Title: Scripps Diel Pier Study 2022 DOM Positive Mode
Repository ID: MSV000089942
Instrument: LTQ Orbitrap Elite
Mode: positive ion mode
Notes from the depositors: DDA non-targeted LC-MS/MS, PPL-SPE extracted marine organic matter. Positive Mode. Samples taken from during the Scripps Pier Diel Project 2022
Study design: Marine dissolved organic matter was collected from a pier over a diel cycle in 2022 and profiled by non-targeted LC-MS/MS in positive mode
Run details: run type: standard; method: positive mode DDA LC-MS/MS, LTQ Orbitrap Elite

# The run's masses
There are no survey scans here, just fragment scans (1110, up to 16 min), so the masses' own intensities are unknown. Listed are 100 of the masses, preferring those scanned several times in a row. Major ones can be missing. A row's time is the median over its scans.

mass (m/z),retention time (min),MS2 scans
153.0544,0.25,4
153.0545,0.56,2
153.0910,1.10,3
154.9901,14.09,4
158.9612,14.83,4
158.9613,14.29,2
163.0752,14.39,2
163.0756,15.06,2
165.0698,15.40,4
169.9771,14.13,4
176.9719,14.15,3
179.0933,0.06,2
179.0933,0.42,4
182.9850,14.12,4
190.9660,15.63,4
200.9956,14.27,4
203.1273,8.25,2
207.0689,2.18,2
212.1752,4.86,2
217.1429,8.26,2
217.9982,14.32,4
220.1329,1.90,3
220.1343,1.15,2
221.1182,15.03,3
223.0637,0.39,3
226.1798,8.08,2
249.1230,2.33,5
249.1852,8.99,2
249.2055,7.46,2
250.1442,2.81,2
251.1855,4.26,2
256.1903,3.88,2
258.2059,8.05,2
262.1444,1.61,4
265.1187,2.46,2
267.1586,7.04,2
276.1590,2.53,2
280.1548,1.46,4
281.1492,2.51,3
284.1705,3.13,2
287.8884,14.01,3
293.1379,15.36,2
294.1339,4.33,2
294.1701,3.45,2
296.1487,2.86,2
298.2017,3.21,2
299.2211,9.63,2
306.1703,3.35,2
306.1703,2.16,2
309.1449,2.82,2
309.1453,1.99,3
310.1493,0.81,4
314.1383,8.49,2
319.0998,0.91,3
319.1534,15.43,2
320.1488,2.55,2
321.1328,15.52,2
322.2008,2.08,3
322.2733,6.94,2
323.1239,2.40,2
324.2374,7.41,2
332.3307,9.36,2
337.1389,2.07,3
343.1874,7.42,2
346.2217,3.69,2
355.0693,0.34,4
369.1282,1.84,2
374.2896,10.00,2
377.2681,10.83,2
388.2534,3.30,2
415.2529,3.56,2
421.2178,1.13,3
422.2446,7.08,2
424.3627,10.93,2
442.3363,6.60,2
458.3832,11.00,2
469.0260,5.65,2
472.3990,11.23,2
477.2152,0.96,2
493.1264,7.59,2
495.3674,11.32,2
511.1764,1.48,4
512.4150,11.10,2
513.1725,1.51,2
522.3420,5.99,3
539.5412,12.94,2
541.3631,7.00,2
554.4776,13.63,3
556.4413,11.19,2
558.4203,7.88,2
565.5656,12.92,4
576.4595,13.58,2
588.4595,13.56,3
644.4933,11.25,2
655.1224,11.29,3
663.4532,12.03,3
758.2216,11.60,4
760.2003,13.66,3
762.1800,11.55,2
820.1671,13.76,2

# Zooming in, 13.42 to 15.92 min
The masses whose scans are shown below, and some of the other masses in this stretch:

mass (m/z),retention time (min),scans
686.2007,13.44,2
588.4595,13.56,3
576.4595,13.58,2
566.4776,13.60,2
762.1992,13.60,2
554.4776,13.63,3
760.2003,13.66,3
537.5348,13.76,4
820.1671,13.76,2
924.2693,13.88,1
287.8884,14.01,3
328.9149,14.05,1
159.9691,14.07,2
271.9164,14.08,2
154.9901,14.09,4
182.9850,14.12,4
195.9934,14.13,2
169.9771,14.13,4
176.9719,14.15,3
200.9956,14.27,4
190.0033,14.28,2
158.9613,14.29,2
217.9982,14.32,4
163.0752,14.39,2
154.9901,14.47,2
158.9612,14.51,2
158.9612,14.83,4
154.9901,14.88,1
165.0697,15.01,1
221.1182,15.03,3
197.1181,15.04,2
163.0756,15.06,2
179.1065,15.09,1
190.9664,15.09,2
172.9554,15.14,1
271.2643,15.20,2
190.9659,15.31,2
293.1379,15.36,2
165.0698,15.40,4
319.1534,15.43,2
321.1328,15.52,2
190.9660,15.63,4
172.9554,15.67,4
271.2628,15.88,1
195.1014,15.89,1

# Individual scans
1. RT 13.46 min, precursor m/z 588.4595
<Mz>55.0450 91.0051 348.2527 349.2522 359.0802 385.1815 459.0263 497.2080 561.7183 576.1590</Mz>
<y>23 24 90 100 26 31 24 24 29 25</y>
Ion formula probably C34H63NNaO5+. Some main peaks are unassigned, so the spectrum may be mixed.

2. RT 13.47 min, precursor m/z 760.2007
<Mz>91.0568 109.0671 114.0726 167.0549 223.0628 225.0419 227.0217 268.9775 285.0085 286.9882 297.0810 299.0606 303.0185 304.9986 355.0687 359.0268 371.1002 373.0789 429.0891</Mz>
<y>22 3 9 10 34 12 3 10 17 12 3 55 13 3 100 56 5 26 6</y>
Likely siloxane background ion. (p = 0.95)

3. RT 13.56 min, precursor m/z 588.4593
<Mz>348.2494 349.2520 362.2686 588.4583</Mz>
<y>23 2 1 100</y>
Ion C34H63NNaO5+, likely [M+Na]+ of C34H63NO5; structure open. (p = 0.98).
Assigned peaks:
- 588.4583 C34H63NNaO5+ (precursor)
- 348.2494 C19H35NNaO3+

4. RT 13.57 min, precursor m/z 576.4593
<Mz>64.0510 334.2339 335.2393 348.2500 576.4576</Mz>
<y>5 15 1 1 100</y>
Ion formula probably C33H63NNaO5+. (p = 0.51).
Assigned peaks:
- 576.4576 C33H63NNaO5+ (precursor)
- 348.2500 C19H35NNaO3+
- 334.2339 C18H33NNaO3+
Structure candidates for C33H63NO5 [M+Na]+, most likely first:
- Topostin B-553, CCCCCCCCCCCCCC(CC(=O)NCC(=O)O)OC(=O)CCCCCCCCCCCC(C)C (0.42)
- not listed (0.58)

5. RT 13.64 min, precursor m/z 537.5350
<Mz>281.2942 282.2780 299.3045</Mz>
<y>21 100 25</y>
[M+H]+ of C34H68N2O2; probably N-[2-(hexadecanoylamino)ethyl]hexadecanamide, CCCCCCCCCCCCCCCC(=O)NCCNC(=O)CCCCCCCCCCCCCCC or a near isomer. (p = 0.73).
Assigned peaks:
- 299.3045 C18H39N2O+
- 282.2780 C18H36NO+
- 281.2942 C18H37N2+

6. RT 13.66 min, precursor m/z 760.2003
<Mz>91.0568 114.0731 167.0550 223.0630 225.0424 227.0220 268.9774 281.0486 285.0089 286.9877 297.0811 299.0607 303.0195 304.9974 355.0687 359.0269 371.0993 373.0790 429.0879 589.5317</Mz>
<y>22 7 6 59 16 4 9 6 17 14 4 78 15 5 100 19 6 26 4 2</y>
Likely siloxane background ion. (p = 0.95)

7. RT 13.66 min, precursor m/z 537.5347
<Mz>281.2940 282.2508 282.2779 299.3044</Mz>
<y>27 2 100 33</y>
[M+H]+ of C34H68N2O2; probably N-[2-(hexadecanoylamino)ethyl]hexadecanamide, CCCCCCCCCCCCCCCC(=O)NCCNC(=O)CCCCCCCCCCCCCCC or a near isomer. (p = 0.73). Likely class: Fatty Acyls.
Assigned peaks:
- 299.3044 C18H39N2O+
- 282.2779 C18H36NO+
- 281.2940 C18H37N2+

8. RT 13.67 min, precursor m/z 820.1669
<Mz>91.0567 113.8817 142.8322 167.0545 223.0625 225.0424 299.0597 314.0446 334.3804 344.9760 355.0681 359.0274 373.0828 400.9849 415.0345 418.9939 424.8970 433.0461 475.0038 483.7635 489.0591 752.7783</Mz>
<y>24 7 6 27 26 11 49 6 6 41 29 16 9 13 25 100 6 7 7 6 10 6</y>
Likely siloxane background ion. (p = 0.95)

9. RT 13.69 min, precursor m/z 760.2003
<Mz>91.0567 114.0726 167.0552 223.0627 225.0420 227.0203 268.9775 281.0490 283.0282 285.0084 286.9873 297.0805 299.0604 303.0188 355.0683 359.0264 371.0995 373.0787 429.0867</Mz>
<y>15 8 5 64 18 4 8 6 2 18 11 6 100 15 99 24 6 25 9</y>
Likely siloxane background ion. (p = 0.95)

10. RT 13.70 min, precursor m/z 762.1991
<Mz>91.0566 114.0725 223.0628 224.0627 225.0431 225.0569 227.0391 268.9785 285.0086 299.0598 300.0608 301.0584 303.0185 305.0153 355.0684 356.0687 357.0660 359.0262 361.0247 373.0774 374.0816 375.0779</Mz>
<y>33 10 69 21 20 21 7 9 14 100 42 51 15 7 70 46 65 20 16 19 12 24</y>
Likely siloxane background ion. (p = 0.95)

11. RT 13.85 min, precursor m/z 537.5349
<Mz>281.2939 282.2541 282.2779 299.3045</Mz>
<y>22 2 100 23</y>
[M+H]+ of C34H68N2O2; probably N-[2-(hexadecanoylamino)ethyl]hexadecanamide, CCCCCCCCCCCCCCCC(=O)NCCNC(=O)CCCCCCCCCCCCCCC or a near isomer. (p = 0.73).
Assigned peaks:
- 299.3045 C18H39N2O+
- 282.2779 C18H36NO+
- 281.2939 C18H37N2+

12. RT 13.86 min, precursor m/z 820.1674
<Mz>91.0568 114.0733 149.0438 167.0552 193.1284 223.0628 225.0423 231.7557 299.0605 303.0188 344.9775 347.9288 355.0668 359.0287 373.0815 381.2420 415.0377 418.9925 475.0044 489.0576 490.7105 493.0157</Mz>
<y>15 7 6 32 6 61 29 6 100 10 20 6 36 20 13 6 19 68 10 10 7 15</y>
Likely siloxane background ion. (p = 0.95)

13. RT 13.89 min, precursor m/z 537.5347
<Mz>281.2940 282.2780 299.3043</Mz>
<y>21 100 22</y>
[M+H]+ of C34H68N2O2; probably N-[2-(hexadecanoylamino)ethyl]hexadecanamide, CCCCCCCCCCCCCCCC(=O)NCCNC(=O)CCCCCCCCCCCCCCC or a near isomer. (p = 0.73).
Assigned peaks:
- 299.3043 C18H39N2O+
- 282.2780 C18H36NO+
- 281.2940 C18H37N2+

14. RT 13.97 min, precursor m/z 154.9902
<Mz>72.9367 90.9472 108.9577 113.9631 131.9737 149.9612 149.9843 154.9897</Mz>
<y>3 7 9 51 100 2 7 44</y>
Likely inorganic or metal-containing ion. (p = 0.80)

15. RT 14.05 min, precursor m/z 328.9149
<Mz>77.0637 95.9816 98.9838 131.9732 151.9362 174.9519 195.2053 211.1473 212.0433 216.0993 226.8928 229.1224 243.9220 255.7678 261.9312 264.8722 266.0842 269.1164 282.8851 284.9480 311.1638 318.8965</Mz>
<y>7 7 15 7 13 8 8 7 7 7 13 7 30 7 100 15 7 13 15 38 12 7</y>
Likely inorganic or metal-containing ion. (p = 0.65)

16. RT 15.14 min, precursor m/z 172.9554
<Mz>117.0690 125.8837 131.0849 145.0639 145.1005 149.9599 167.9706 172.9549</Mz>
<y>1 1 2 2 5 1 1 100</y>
Ion formula C7H3Cl2O+; adduct and structure open. Another ion of the same compound would help confirm this.

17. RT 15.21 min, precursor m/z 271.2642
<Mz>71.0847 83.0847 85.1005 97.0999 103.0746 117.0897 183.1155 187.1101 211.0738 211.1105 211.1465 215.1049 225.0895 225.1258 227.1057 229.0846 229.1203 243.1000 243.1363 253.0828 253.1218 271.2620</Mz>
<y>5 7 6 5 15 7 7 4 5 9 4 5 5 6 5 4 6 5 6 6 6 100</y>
Ion formula probably C17H35O2+. This scan alone may not settle the call.

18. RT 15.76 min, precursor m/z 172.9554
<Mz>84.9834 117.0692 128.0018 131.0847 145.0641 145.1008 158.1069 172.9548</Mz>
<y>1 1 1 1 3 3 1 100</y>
Ion formula C7H3Cl2O+; adduct and structure open. Another ion of the same compound would help confirm this.

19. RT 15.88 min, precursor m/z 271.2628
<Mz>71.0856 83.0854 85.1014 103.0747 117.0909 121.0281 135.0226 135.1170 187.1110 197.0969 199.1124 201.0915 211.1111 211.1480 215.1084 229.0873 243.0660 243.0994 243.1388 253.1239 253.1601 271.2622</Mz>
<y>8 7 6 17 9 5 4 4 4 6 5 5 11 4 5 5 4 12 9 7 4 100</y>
Ion formula C17H35O2+; adduct and structure open.

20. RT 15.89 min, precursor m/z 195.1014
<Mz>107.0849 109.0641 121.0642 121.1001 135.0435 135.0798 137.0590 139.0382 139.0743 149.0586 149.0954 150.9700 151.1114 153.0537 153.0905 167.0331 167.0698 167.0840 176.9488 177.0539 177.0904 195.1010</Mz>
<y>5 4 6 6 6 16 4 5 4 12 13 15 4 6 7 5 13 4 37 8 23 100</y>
Ion C11H15O3+, likely [M+H]+ of C11H14O3; structure open. (p = 0.80).
Assigned peaks:
- 195.1010 C11H15O3+ (precursor)
- 177.0904 C11H13O2+
- 167.0698 C9H11O3+
- 153.0905 C9H13O2+
- 153.0537 C8H9O3+
- 151.1114 C10H15O+
- 149.0954 C10H13O+
- 149.0586 C9H9O2+
- 139.0743 C8H11O2+
- 139.0382 C7H7O3+
- 137.0590 C8H9O2+
- 135.0798 C9H11O+
- 135.0435 C8H7O2+
- 121.1001 C9H13+
- 121.0642 C8H9O+
- 109.0641 C7H9O+
- 107.0849 C8H11+

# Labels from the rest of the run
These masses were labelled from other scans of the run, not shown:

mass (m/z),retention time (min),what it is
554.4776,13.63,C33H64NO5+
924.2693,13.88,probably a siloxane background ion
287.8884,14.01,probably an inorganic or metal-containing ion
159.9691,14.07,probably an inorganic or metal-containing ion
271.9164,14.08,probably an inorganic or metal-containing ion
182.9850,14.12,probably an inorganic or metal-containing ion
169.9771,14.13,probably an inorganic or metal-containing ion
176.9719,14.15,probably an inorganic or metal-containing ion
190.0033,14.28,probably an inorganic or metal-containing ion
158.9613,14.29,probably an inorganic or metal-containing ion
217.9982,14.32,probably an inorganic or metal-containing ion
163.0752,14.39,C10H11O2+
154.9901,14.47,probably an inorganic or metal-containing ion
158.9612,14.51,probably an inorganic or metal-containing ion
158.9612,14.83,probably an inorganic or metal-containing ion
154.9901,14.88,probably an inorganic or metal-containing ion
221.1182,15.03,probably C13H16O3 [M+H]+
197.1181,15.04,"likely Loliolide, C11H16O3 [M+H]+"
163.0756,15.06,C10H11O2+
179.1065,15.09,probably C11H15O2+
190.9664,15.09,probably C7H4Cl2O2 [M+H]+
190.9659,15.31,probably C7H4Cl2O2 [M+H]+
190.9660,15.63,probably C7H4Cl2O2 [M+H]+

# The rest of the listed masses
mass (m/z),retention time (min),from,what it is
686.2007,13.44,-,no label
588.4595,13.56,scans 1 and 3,probably C34H63NO5 [M+Na]+
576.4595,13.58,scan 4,tentatively C33H63NNaO5+
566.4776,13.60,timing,probably [M+H]+ of the molecule that gives 588.4595 (C34H63NO5)
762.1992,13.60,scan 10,probably a siloxane background ion
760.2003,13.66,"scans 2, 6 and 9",probably a siloxane background ion
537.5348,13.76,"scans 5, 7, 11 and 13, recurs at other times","likely N-[2-(hexadecanoylamino)ethyl]hexadecanamide or an isomer, C34H68N2O2 [M+H]+, usually a lab contaminant (perhaps background, or a peak's tail)"
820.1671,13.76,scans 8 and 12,probably a siloxane background ion
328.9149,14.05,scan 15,probably an inorganic or metal-containing ion
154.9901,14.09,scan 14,probably an inorganic or metal-containing ion
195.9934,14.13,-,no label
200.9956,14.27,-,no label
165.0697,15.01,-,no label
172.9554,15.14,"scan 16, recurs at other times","probably C7H3Cl2O+ (perhaps background, or a peak's tail)"
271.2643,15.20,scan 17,tentatively C17H35O2+
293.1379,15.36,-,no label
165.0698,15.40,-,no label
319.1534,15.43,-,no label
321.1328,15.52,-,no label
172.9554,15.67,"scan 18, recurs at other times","probably C7H3Cl2O+ (perhaps background, or a peak's tail)"
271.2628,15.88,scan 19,probably C17H35O2+
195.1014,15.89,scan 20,probably C11H14O3 [M+H]+

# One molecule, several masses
- At 13.56 min, 2 masses probably come from one molecule, C34H63NO5: 588.4595 [M+Na]+ and 566.4776 [M+H]+.